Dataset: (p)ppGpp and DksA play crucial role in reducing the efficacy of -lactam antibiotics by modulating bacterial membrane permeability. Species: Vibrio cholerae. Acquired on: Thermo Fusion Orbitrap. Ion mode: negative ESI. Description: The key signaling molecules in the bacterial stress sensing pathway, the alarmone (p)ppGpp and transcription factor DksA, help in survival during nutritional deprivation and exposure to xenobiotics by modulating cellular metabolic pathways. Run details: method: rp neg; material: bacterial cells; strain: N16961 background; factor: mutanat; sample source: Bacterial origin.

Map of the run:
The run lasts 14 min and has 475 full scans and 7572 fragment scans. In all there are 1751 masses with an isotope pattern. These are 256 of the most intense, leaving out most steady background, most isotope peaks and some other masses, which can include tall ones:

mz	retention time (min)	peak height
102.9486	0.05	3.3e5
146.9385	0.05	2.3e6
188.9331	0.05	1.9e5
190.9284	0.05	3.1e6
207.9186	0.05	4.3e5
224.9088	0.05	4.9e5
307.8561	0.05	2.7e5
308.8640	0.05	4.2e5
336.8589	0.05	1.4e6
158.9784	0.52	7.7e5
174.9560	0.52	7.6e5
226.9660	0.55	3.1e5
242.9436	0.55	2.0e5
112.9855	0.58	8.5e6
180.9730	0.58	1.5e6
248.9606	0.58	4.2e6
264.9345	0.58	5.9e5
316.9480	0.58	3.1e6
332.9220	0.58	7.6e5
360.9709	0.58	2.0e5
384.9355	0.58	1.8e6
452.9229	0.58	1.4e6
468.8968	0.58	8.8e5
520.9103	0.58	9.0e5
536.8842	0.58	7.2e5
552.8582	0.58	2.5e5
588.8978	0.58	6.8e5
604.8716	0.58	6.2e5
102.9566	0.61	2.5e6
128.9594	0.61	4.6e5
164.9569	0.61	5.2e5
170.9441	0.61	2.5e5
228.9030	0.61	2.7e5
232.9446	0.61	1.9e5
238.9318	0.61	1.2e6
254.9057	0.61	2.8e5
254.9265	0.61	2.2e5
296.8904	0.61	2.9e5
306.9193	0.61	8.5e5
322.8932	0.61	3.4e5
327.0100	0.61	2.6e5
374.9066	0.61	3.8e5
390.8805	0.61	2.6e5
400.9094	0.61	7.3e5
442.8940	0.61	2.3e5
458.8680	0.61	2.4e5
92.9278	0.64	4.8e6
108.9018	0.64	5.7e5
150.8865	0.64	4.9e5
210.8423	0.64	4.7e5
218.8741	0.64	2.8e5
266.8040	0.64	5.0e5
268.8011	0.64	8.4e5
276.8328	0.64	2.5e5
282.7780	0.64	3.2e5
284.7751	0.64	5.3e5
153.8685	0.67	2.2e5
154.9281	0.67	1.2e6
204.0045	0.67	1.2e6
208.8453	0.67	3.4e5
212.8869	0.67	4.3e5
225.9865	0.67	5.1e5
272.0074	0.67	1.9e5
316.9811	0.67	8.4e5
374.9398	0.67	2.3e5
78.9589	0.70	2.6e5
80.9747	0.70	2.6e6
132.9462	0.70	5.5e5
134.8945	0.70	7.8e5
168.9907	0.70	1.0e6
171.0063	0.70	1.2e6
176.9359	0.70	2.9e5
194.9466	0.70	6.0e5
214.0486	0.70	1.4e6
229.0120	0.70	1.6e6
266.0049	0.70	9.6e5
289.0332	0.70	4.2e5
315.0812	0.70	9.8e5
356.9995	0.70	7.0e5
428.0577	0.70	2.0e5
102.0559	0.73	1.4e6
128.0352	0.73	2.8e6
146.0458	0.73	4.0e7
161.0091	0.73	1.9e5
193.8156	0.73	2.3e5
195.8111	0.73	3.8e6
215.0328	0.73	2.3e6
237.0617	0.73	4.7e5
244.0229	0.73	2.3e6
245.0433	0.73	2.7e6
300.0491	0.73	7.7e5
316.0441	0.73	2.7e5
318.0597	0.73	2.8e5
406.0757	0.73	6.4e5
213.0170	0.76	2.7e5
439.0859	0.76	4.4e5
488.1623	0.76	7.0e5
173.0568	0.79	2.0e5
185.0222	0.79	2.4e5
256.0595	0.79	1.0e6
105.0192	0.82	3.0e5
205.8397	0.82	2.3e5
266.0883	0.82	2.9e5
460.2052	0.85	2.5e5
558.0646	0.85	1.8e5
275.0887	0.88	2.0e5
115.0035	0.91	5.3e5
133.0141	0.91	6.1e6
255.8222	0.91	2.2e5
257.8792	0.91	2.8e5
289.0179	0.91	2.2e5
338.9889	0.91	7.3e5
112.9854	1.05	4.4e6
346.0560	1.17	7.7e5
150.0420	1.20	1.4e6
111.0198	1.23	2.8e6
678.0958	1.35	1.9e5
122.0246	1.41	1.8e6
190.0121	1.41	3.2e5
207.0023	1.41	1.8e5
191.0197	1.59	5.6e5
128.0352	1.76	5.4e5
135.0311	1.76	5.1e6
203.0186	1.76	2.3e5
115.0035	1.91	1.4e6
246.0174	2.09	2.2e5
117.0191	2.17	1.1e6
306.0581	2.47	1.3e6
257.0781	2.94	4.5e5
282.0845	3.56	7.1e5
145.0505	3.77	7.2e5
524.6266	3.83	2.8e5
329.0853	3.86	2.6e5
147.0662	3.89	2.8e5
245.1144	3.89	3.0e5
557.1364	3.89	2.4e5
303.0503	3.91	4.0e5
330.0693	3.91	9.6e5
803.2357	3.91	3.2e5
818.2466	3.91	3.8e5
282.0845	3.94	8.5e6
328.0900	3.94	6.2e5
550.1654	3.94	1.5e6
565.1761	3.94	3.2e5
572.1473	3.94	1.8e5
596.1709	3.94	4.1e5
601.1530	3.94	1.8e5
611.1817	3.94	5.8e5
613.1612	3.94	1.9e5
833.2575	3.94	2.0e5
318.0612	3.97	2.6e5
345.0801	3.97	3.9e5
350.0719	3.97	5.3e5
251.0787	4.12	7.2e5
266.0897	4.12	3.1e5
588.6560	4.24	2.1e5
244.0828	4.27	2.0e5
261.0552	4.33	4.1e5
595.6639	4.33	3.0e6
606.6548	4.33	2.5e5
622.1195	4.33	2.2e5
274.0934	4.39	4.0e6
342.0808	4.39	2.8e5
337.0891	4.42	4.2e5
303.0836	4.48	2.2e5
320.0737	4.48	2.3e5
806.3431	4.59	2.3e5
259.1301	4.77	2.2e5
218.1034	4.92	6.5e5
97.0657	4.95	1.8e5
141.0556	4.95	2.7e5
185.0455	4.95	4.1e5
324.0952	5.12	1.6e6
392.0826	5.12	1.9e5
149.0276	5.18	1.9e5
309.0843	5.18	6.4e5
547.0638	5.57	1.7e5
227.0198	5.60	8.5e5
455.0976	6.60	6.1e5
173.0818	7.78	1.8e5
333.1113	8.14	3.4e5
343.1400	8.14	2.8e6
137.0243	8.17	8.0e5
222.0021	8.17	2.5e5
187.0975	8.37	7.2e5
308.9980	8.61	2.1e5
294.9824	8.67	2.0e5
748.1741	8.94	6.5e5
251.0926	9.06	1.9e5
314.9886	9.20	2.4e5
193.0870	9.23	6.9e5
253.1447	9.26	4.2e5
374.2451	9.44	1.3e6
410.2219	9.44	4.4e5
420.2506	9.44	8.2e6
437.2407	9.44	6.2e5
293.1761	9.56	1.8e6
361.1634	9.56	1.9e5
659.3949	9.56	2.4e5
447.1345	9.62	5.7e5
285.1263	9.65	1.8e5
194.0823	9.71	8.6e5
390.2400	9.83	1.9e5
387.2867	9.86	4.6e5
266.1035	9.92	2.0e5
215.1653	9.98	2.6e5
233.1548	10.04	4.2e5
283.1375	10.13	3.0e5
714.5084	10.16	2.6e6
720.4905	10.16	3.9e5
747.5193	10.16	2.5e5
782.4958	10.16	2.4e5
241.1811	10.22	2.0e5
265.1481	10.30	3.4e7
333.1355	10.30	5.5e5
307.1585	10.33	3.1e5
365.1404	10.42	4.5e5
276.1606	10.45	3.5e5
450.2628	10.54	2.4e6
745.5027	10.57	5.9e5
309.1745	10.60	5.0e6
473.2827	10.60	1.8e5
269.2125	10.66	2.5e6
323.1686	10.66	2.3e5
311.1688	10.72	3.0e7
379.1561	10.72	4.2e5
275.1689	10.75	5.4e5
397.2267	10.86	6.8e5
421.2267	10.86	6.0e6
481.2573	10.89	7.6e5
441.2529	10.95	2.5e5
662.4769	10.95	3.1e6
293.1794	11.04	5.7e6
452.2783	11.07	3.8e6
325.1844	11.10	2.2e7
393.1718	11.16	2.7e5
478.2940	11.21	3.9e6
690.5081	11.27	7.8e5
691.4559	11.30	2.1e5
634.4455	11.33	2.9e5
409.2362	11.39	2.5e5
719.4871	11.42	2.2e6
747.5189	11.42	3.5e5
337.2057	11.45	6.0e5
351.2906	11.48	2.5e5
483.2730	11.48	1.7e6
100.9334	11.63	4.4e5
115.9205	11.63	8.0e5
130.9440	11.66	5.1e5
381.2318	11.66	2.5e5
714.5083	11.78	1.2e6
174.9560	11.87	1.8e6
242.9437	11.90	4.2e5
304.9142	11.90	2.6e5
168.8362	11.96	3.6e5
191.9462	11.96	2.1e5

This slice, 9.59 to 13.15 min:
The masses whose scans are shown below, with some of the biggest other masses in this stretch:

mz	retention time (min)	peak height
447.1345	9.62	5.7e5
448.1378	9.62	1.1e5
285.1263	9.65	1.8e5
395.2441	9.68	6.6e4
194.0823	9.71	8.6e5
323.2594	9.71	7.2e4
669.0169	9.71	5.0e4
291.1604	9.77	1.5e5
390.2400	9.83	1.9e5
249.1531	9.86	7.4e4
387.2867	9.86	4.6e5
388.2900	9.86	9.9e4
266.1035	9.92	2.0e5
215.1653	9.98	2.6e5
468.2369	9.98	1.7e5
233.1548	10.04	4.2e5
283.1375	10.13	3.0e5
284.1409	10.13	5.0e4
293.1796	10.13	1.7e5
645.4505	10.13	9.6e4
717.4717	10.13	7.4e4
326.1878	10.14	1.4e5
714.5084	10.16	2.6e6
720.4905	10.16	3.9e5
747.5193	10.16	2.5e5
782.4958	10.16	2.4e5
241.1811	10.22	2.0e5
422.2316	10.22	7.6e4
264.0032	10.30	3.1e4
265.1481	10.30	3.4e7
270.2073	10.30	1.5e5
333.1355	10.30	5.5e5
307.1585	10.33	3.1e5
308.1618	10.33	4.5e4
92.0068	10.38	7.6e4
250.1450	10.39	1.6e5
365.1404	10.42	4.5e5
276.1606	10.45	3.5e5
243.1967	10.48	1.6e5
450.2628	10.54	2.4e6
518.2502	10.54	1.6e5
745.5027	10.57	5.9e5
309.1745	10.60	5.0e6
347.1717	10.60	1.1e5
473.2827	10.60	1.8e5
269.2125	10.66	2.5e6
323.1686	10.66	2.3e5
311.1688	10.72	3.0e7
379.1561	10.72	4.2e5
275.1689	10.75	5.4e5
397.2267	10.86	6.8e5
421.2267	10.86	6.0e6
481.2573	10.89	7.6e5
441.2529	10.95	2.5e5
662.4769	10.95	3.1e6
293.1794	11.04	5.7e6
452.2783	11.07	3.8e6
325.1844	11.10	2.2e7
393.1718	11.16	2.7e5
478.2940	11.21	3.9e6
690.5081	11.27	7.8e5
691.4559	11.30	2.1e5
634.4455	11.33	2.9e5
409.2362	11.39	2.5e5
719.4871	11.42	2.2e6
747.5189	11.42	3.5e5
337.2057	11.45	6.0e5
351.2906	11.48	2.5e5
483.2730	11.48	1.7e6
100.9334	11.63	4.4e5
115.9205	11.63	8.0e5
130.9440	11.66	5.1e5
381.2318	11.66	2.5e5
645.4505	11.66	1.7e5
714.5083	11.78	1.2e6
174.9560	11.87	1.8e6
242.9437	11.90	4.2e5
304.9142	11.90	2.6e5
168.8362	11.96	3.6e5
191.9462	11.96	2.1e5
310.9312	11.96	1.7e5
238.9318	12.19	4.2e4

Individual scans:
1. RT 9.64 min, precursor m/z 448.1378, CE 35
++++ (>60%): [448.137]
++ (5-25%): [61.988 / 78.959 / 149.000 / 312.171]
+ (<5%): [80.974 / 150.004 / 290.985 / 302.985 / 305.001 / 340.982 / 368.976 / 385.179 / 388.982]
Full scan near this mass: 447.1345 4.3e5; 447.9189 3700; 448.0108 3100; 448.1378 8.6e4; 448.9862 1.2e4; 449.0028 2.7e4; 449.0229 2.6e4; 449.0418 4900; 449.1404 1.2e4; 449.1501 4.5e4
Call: Formula candidates: C18H27NO10P- 0.29. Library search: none.

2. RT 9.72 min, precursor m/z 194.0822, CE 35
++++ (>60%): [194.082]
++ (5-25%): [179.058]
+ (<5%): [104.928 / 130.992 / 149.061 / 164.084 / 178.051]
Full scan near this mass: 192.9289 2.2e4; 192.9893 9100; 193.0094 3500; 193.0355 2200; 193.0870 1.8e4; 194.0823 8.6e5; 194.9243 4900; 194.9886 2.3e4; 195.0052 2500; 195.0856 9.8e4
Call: Likely formula C10H13NO3 ([M-H]-, ion C10H12NO3-). (p = 1.00).
Possible structures for C10H13NO3 [M-H]- (probability): 2-tert-butyl-4-nitrophenol, CC(C)(C)c1cc([N+](=O)[O-])ccc1O 15% | none of these 85%
Peak formulas, by exact mass: m/z 194.082 C10H12NO3- precursor | m/z 179.058 C9H9NO3-• | m/z 178.051 C9H8NO3- (loss of CH4) | m/z 149.061 C9H9O2- (loss of CH3NO)

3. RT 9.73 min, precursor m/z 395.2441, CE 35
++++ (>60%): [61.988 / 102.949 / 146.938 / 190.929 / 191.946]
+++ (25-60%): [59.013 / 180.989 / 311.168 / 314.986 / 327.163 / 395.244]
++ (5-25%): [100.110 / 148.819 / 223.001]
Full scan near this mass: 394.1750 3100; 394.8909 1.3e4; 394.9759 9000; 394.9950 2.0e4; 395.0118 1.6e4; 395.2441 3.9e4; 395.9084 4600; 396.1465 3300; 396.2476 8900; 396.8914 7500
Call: Tentative composition C22H35O6-. Some main peaks are unassigned, so the spectrum may be mixed. The spectrum may be mixed.

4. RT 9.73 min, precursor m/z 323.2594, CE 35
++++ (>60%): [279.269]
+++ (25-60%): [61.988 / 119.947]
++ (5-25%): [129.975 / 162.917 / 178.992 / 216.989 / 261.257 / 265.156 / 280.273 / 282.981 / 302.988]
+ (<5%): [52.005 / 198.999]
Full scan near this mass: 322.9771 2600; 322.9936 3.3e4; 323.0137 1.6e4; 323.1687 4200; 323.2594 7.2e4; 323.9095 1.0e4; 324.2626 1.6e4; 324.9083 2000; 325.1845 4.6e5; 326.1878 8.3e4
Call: Composition C20H35O3-; not identified further. (p = 0.98).
Peak formulas, by exact mass: m/z 279.269 C19H35O- (loss of CO2)

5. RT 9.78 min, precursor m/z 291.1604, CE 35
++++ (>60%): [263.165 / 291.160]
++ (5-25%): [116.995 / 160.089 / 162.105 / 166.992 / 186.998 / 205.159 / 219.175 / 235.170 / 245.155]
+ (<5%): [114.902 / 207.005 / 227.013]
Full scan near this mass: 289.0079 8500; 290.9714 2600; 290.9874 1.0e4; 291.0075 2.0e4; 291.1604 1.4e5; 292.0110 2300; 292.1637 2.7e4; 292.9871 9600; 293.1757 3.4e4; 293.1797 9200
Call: Composition C17H23O4-; not identified further. (p = 0.99).
Peak formulas, by exact mass: m/z 291.160 C17H23O4- precursor | m/z 263.165 C16H23O3- (loss of CO) | m/z 245.155 C16H21O2- (loss of CH2O2) | m/z 235.170 C15H23O2- (loss of C2O2) | m/z 219.175 C15H23O- (loss of C2O3) | m/z 205.159 C14H21O- (loss of C3H2O3) | m/z 162.105 C11H14O-• | m/z 160.089 C11H12O-•

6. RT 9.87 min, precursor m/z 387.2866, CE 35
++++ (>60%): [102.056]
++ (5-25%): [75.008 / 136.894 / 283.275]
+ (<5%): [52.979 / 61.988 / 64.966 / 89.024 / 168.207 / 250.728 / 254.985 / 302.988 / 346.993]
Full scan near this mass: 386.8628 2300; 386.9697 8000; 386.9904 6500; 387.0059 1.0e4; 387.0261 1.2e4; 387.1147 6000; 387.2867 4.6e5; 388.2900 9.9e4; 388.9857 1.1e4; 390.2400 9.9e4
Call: Composition C20H39N2O5-; not identified further. (p = 0.90).
Possible structures for C19H38N2O3 [M+HCOO]- (probability): Lauramidopropyl betaine, CCCCCCCCCCCC(=O)NCCC[N+](C)(C)CC(=O)[O-] 18% | none of these 82%
Peak formulas, by exact mass: m/z 283.275 C17H35N2O- | m/z 102.056 C4H8NO2- | m/z 89.024 C3H5O3- | m/z 75.008 C2H3O3-

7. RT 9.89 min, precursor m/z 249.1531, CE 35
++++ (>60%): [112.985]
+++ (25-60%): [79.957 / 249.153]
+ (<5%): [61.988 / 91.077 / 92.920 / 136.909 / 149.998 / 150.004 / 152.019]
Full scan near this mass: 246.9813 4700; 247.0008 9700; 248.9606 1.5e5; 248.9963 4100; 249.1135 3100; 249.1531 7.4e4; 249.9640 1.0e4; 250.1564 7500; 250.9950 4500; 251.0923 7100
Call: Composition C12H25O3S-; not identified further. Some main peaks are unassigned, so the spectrum may be mixed. The spectrum may be mixed.

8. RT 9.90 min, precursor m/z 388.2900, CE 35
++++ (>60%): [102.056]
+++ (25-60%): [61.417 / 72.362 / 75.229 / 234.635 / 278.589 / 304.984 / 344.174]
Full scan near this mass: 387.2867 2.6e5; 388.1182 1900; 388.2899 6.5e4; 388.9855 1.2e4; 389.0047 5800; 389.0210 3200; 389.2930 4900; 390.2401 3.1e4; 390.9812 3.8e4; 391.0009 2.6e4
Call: Tentative composition C20H39N2O5-. The selected precursor is its M+1 isotope peak.

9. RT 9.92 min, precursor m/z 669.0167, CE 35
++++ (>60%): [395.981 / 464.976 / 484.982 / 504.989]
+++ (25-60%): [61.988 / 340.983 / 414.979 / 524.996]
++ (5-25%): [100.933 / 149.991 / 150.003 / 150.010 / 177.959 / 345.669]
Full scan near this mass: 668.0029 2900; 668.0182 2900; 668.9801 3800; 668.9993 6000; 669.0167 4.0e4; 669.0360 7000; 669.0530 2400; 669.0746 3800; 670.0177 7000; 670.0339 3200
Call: Likely inorganic or metal-containing ion. (p = 0.80)

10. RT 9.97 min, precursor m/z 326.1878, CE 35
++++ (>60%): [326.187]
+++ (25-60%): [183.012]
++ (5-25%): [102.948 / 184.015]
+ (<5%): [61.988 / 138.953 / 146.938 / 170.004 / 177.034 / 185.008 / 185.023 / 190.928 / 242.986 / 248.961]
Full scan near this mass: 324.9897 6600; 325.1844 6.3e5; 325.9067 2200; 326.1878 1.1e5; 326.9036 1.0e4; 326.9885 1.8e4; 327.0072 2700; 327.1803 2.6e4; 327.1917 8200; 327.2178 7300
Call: Composition C18H29O3S-; not identified further. The selected precursor is its M+1 isotope peak.

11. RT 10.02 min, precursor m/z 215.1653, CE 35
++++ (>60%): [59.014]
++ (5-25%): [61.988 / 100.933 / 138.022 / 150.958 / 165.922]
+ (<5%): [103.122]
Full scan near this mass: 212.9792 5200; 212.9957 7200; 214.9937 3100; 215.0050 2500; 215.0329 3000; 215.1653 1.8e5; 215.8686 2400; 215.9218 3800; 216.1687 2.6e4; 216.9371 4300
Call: Composition C12H23O3-; not identified further. (p = 1.00).
Peak formulas, by exact mass: m/z 59.014 C2H3O2-

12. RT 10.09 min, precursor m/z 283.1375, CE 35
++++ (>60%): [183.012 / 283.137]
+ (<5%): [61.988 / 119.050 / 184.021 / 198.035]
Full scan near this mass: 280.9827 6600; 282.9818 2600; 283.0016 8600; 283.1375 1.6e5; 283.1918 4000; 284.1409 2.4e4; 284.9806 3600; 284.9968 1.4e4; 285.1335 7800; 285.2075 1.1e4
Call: Likely formula C15H24O3S ([M-H]-, ion C15H23O3S-). (p = 0.99). Class: Benzene and substituted derivatives.
Possible structures for C15H24O3S [M-H]- (probability): 4-nonan-2-ylbenzenesulfonic acid, CCCCCCCC(C)c1ccc(S(=O)(=O)O)cc1 10% | 4-(4,6-dimethylheptan-2-yl)benzenesulfonic acid, CC(C)CC(C)CC(C)c1ccc(S(=O)(=O)O)cc1 4% | none of these 86%
Peak formulas, by exact mass: m/z 283.137 C15H23O3S- precursor | m/z 183.012 C8H7O3S-

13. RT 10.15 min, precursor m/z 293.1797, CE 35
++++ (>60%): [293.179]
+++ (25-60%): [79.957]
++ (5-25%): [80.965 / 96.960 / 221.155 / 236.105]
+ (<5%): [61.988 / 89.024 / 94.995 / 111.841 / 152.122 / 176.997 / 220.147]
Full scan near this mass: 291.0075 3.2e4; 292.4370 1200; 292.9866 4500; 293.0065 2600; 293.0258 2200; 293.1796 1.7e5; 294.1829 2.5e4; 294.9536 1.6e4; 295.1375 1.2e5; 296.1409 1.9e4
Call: Likely formula C14H30O4S ([M-H]-, ion C14H29O4S-). (p = 1.00).
Peak formulas, by exact mass: m/z 293.179 C14H29O4S- precursor | m/z 221.155 C14H21O2- | m/z 96.960 HO4S- | m/z 89.024 C3H5O3- | m/z 80.965 HO3S-

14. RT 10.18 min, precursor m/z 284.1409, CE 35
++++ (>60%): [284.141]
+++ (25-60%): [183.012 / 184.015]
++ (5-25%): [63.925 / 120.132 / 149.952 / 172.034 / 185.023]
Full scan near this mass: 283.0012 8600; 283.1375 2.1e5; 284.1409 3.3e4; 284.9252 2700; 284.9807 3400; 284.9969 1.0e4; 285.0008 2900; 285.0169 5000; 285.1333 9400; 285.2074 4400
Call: Composition C15H23O3S-; not identified further. The selected precursor is its M+1 isotope peak.

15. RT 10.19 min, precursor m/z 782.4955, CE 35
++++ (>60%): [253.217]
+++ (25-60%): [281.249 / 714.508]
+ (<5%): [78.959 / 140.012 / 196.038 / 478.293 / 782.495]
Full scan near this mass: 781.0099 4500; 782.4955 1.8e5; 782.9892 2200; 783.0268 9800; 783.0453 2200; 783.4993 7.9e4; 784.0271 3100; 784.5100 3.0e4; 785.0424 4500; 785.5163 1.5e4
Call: Lipid PE 34:2 (C39H74NO8P, [M-H+HCOONa]-); chains and positions are not fixed. This ion alone may not settle the call. (p = 0.91).
Peak formulas, by exact mass: m/z 782.495 C40H74NNaO10P- precursor | m/z 714.508 C39H73NO8P- (loss of CHNaO2) | m/z 281.249 C18H33O2- | m/z 253.217 C16H29O2-

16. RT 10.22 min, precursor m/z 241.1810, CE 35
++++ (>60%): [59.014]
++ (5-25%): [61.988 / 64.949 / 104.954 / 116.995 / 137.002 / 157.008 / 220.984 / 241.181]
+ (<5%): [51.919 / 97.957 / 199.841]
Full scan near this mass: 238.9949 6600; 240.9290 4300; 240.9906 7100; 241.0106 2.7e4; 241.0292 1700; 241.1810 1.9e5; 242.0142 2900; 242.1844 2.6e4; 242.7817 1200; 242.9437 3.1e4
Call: Likely formula C14H26O3 ([M-H]-, ion C14H25O3-). (p = 0.96).
Peak formulas, by exact mass: m/z 241.181 C14H25O3- precursor | m/z 59.014 C2H3O2-

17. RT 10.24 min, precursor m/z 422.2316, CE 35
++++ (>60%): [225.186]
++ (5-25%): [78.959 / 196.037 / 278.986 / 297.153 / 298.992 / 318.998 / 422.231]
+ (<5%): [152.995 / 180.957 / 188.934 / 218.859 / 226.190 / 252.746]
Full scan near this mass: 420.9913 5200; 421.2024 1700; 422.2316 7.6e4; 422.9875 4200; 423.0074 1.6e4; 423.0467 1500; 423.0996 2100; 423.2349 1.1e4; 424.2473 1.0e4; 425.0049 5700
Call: lysophosphatidylethanolamine; LPE 14:1; C19H38NO7P; [M-H]-.
Peak formulas, by exact mass: m/z 422.231 C19H37NO7P- precursor | m/z 225.186 C14H25O2- | m/z 196.037 C5H11NO5P- | m/z 152.995 C3H6O5P- | m/z 78.959 O3P-

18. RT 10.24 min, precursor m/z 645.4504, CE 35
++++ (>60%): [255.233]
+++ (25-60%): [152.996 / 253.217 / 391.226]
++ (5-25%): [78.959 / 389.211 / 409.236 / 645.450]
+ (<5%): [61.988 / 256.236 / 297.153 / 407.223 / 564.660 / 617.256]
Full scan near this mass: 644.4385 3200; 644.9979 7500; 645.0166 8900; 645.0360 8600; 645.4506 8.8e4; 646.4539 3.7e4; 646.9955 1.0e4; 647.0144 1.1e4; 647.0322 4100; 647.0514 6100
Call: phosphatidic acid; PA 16:0_16:1; C35H67O8P; [M-H]-.
Peak formulas, by exact mass: m/z 645.450 C35H66O8P- precursor | m/z 409.236 C19H38O7P- | m/z 391.226 C19H36O6P- | m/z 255.233 C16H31O2- | m/z 253.217 C16H29O2- | m/z 152.996 C3H6O5P- | m/z 78.959 O3P-

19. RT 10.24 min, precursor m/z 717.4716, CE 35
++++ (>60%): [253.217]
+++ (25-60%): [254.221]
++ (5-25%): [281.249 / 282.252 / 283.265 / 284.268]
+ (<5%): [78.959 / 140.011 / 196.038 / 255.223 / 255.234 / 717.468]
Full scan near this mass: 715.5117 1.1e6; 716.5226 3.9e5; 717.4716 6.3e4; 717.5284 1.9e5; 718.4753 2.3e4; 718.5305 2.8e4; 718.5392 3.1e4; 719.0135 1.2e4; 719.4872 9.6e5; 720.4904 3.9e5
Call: Composition C38H70O10P-; not identified further. (p = 1.00). Class: Glycerophospholipids.
Peak formulas, by exact mass: m/z 717.468 C38H70O10P- precursor | m/z 281.249 C18H33O2- | m/z 253.217 C16H29O2-

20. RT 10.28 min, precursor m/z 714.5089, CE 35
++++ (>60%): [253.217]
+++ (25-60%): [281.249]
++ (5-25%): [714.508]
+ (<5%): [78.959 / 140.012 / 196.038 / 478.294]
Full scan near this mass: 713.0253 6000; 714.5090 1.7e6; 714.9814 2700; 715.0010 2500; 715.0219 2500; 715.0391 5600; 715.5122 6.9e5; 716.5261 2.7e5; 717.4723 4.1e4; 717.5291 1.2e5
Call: Elutes with scan 15, and the two masses fit one molecule, C39H74NO8P, as [M-H+HCOONa]- there and [M-H]- here. Lipid: PE 16:1_18:1 (C39H74NO8P, [M-H]-). Chain lengths come from the fragments; sn-positions and double-bond positions are open.
Peak formulas, by exact mass: m/z 714.508 C39H73NO8P- precursor | m/z 281.249 C18H33O2- | m/z 253.217 C16H29O2-

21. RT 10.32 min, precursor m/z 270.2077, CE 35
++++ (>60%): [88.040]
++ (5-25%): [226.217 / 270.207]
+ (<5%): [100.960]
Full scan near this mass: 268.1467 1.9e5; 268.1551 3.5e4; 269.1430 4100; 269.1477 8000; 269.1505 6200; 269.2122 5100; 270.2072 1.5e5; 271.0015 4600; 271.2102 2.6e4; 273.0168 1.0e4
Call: Likely formula C15H29NO3 ([M-H]-, ion C15H28NO3-). (p = 0.79).
Possible structures for C15H29NO3 [M-H]- (probability): N-Dodecanoyl-N-methylglycine, CCCCCCCCCCCC(=O)N(C)CC(=O)O 16% | 2-(dodecanoylamino)propanoic acid, CCCCCCCCCCCC(=O)NC(C)C(=O)O 14% | none of these 70%
Peak formulas, by exact mass: m/z 270.207 C15H28NO3- precursor | m/z 226.217 C14H28NO- (loss of CO2) | m/z 88.040 C3H6NO2-

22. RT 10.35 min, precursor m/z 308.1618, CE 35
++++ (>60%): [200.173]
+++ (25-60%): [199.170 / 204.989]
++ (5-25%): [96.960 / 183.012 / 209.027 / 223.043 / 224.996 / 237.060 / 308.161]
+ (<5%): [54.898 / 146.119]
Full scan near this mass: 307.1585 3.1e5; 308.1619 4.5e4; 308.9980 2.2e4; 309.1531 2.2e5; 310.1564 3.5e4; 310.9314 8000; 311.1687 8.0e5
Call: Tentative composition C14H27O5S-. The selected precursor is its M+1 isotope peak.

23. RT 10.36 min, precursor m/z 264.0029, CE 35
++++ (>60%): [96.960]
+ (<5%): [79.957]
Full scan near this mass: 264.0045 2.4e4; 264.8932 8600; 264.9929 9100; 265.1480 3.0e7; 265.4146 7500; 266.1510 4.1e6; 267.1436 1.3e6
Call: Likely inorganic or metal-containing ion. (p = 0.65)

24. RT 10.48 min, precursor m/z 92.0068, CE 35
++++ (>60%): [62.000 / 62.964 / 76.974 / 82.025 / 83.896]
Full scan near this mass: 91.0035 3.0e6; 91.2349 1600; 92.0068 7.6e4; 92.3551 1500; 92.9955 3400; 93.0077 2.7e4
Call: Likely inorganic or metal-containing ion. (p = 0.65)

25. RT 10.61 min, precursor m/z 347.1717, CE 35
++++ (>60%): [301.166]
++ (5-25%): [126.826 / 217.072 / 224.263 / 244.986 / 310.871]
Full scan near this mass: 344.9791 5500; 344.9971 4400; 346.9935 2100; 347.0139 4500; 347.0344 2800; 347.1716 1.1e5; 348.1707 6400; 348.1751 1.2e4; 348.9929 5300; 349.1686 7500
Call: Precursor loses CH2O2 to 301.166. Formula candidates: C16H27O8- 0.69. If C16H27O8-: fragments: 301.166 C15H25O6-, 217.072 C9H13O6-. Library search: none.

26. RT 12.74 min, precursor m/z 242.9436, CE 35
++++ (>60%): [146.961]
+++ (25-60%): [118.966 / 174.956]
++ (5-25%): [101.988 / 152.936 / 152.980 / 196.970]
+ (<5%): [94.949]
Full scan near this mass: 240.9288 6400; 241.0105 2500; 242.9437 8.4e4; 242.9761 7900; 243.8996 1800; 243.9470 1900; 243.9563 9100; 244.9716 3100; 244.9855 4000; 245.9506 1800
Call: Likely inorganic or metal-containing ion. This scan alone may not settle the call. (p = 0.78)

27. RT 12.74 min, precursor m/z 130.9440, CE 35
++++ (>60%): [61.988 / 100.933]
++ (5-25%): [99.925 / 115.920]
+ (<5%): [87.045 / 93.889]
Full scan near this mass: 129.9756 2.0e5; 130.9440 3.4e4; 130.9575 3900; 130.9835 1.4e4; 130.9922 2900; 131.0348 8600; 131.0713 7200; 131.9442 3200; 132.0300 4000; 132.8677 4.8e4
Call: Likely inorganic or metal-containing ion. (p = 0.80) The spectrum may be mixed.

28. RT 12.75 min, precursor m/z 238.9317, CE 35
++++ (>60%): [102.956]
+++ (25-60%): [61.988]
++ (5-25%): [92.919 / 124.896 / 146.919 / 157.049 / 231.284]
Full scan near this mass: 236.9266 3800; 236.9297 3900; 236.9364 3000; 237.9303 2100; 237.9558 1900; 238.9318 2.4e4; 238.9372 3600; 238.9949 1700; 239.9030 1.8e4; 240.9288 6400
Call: Likely inorganic or metal-containing ion. (p = 0.65)

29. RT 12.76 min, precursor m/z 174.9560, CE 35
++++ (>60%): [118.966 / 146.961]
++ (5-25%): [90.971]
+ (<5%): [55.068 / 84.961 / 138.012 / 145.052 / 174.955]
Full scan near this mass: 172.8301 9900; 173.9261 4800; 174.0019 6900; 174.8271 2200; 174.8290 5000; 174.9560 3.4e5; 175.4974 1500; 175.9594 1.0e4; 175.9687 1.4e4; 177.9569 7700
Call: Likely calcium adduct ion: CaC3H3O6-. (p = 0.89)

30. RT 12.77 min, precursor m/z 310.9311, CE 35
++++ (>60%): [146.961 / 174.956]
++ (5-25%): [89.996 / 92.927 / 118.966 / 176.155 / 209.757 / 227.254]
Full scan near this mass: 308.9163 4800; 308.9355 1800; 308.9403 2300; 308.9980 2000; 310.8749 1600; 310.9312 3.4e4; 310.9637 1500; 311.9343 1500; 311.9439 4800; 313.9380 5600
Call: Likely inorganic or metal-containing ion. (p = 0.80)

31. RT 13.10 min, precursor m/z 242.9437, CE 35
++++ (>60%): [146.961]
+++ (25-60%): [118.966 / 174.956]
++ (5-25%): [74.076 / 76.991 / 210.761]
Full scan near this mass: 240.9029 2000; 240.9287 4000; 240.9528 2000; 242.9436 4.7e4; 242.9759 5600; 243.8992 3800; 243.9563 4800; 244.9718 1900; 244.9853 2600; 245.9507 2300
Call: Likely inorganic or metal-containing ion. This scan alone may not settle the call. (p = 0.78)

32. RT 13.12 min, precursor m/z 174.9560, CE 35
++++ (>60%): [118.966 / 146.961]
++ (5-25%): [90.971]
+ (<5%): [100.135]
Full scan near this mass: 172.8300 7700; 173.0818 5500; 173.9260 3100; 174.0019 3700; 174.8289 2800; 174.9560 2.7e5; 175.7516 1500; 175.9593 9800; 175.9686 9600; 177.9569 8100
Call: Likely calcium adduct ion: CaC3H3O6-. (p = 0.89)

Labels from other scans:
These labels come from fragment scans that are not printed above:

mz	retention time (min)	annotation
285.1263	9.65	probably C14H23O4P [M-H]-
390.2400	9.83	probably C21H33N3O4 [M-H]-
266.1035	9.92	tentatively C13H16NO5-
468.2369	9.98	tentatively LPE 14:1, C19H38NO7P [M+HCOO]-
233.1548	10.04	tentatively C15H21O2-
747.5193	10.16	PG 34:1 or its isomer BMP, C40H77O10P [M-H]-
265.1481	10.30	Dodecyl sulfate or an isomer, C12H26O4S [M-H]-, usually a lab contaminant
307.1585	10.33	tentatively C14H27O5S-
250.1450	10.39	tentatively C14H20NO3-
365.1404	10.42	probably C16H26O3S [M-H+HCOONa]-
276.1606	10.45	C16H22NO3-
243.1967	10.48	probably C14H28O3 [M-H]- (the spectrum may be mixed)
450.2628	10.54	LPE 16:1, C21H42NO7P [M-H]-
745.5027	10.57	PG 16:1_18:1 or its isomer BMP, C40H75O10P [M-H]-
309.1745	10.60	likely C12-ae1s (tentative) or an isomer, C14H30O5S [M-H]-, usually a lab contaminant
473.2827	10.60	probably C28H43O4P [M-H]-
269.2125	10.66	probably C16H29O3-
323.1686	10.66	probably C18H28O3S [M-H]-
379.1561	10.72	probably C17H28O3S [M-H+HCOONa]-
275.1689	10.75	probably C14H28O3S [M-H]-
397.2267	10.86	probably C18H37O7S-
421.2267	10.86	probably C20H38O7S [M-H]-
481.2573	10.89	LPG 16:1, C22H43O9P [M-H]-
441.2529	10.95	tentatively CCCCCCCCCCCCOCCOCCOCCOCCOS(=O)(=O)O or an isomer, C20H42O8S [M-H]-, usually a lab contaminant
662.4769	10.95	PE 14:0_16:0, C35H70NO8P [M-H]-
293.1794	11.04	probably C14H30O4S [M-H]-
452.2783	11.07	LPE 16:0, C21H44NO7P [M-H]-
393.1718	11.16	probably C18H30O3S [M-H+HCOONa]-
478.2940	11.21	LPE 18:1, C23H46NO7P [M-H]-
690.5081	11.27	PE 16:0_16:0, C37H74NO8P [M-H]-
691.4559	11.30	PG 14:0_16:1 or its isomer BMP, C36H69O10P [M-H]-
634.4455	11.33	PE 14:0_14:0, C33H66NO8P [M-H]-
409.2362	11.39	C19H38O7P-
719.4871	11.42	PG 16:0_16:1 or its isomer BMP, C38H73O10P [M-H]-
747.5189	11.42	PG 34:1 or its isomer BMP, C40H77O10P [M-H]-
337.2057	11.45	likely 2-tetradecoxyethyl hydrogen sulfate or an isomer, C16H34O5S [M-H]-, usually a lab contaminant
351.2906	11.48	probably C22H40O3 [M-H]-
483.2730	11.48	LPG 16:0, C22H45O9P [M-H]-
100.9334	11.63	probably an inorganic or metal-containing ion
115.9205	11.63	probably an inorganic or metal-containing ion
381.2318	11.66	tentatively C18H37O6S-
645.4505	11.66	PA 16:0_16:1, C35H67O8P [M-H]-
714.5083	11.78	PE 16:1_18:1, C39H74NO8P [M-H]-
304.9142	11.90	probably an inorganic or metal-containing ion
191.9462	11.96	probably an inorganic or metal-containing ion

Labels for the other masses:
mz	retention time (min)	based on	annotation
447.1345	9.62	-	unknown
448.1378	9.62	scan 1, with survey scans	probably an isotope peak of 447.1345
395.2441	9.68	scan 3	tentatively C22H35O6- (the spectrum may be mixed)
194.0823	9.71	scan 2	probably C10H13NO3 [M-H]-
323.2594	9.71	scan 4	C20H35O3-
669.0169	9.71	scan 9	probably an inorganic or metal-containing ion
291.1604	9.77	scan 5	C17H23O4-
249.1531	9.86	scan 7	probably C12H25O3S- (the spectrum may be mixed)
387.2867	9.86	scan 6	C20H39N2O5-
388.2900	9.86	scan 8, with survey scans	probably an isotope peak of 387.2867
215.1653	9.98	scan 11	C12H23O3-
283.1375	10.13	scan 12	probably C15H24O3S [M-H]-
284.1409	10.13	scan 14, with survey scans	probably an isotope peak of 283.1375
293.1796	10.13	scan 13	probably C14H30O4S [M-H]-
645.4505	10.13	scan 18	PA 16:0_16:1, C35H67O8P [M-H]-
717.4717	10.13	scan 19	C38H70O10P-
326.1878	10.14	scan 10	perhaps an isotope peak of C18H29O3S-
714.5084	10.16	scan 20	PE 16:1_18:1, C39H74NO8P [M-H]-
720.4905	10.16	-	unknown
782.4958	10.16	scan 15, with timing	probably [M-H+HCOONa]- of the molecule that gives 714.5084 (PE 16:1_18:1)
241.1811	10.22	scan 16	probably C14H26O3 [M-H]-
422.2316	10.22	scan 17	LPE 14:1, C19H38NO7P [M-H]-
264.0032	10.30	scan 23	probably an inorganic or metal-containing ion
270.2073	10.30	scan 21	probably C15H29NO3 [M-H]-
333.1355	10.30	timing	probably [M-H+HCOONa]- of the molecule that gives 265.1481 (Dodecyl sulfate or an isomer), usually a lab contaminant
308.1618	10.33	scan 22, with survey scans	probably an isotope peak of 307.1585
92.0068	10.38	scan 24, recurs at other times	probably an inorganic or metal-containing ion (perhaps background, or a peak's tail)
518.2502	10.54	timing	probably [M-H+HCOONa]- of the molecule that gives 450.2628 (LPE 16:1)
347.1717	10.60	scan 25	unknown
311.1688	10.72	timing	probably [M-H]- of the molecule that gives 379.1561 (C17H28O3S)
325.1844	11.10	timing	probably [M-H]- of the molecule that gives 393.1718 (C18H30O3S)
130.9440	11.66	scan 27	probably an inorganic or metal-containing ion
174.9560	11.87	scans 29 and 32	probably a calcium adduct ion
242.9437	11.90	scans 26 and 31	probably an inorganic or metal-containing ion
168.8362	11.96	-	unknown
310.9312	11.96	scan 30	probably an inorganic or metal-containing ion
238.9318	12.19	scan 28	probably an inorganic or metal-containing ion

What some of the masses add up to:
- At 10.16 min, 2 masses probably come from one molecule, PE 16:1_18:1 (C39H74NO8P): 714.5084 [M-H]- and 782.4958 [M-H+HCOONa]-.
- At 10.30 min, 2 masses probably come from one molecule, Dodecyl sulfate or an isomer (C12H26O4S), usually a lab contaminant: 265.1481 [M-H]- and 333.1355 [M-H+HCOONa]-.
- At 10.54 min, 2 masses probably come from one molecule, LPE 16:1 (C21H42NO7P): 450.2628 [M-H]- and 518.2502 [M-H+HCOONa]-.
- At 10.72 min, 2 masses probably come from one molecule, C17H28O3S: 379.1561 [M-H+HCOONa]- and 311.1688 [M-H]-.
- At 11.16 min, 2 masses probably come from one molecule, C18H30O3S: 393.1718 [M-H+HCOONa]- and 325.1844 [M-H]-.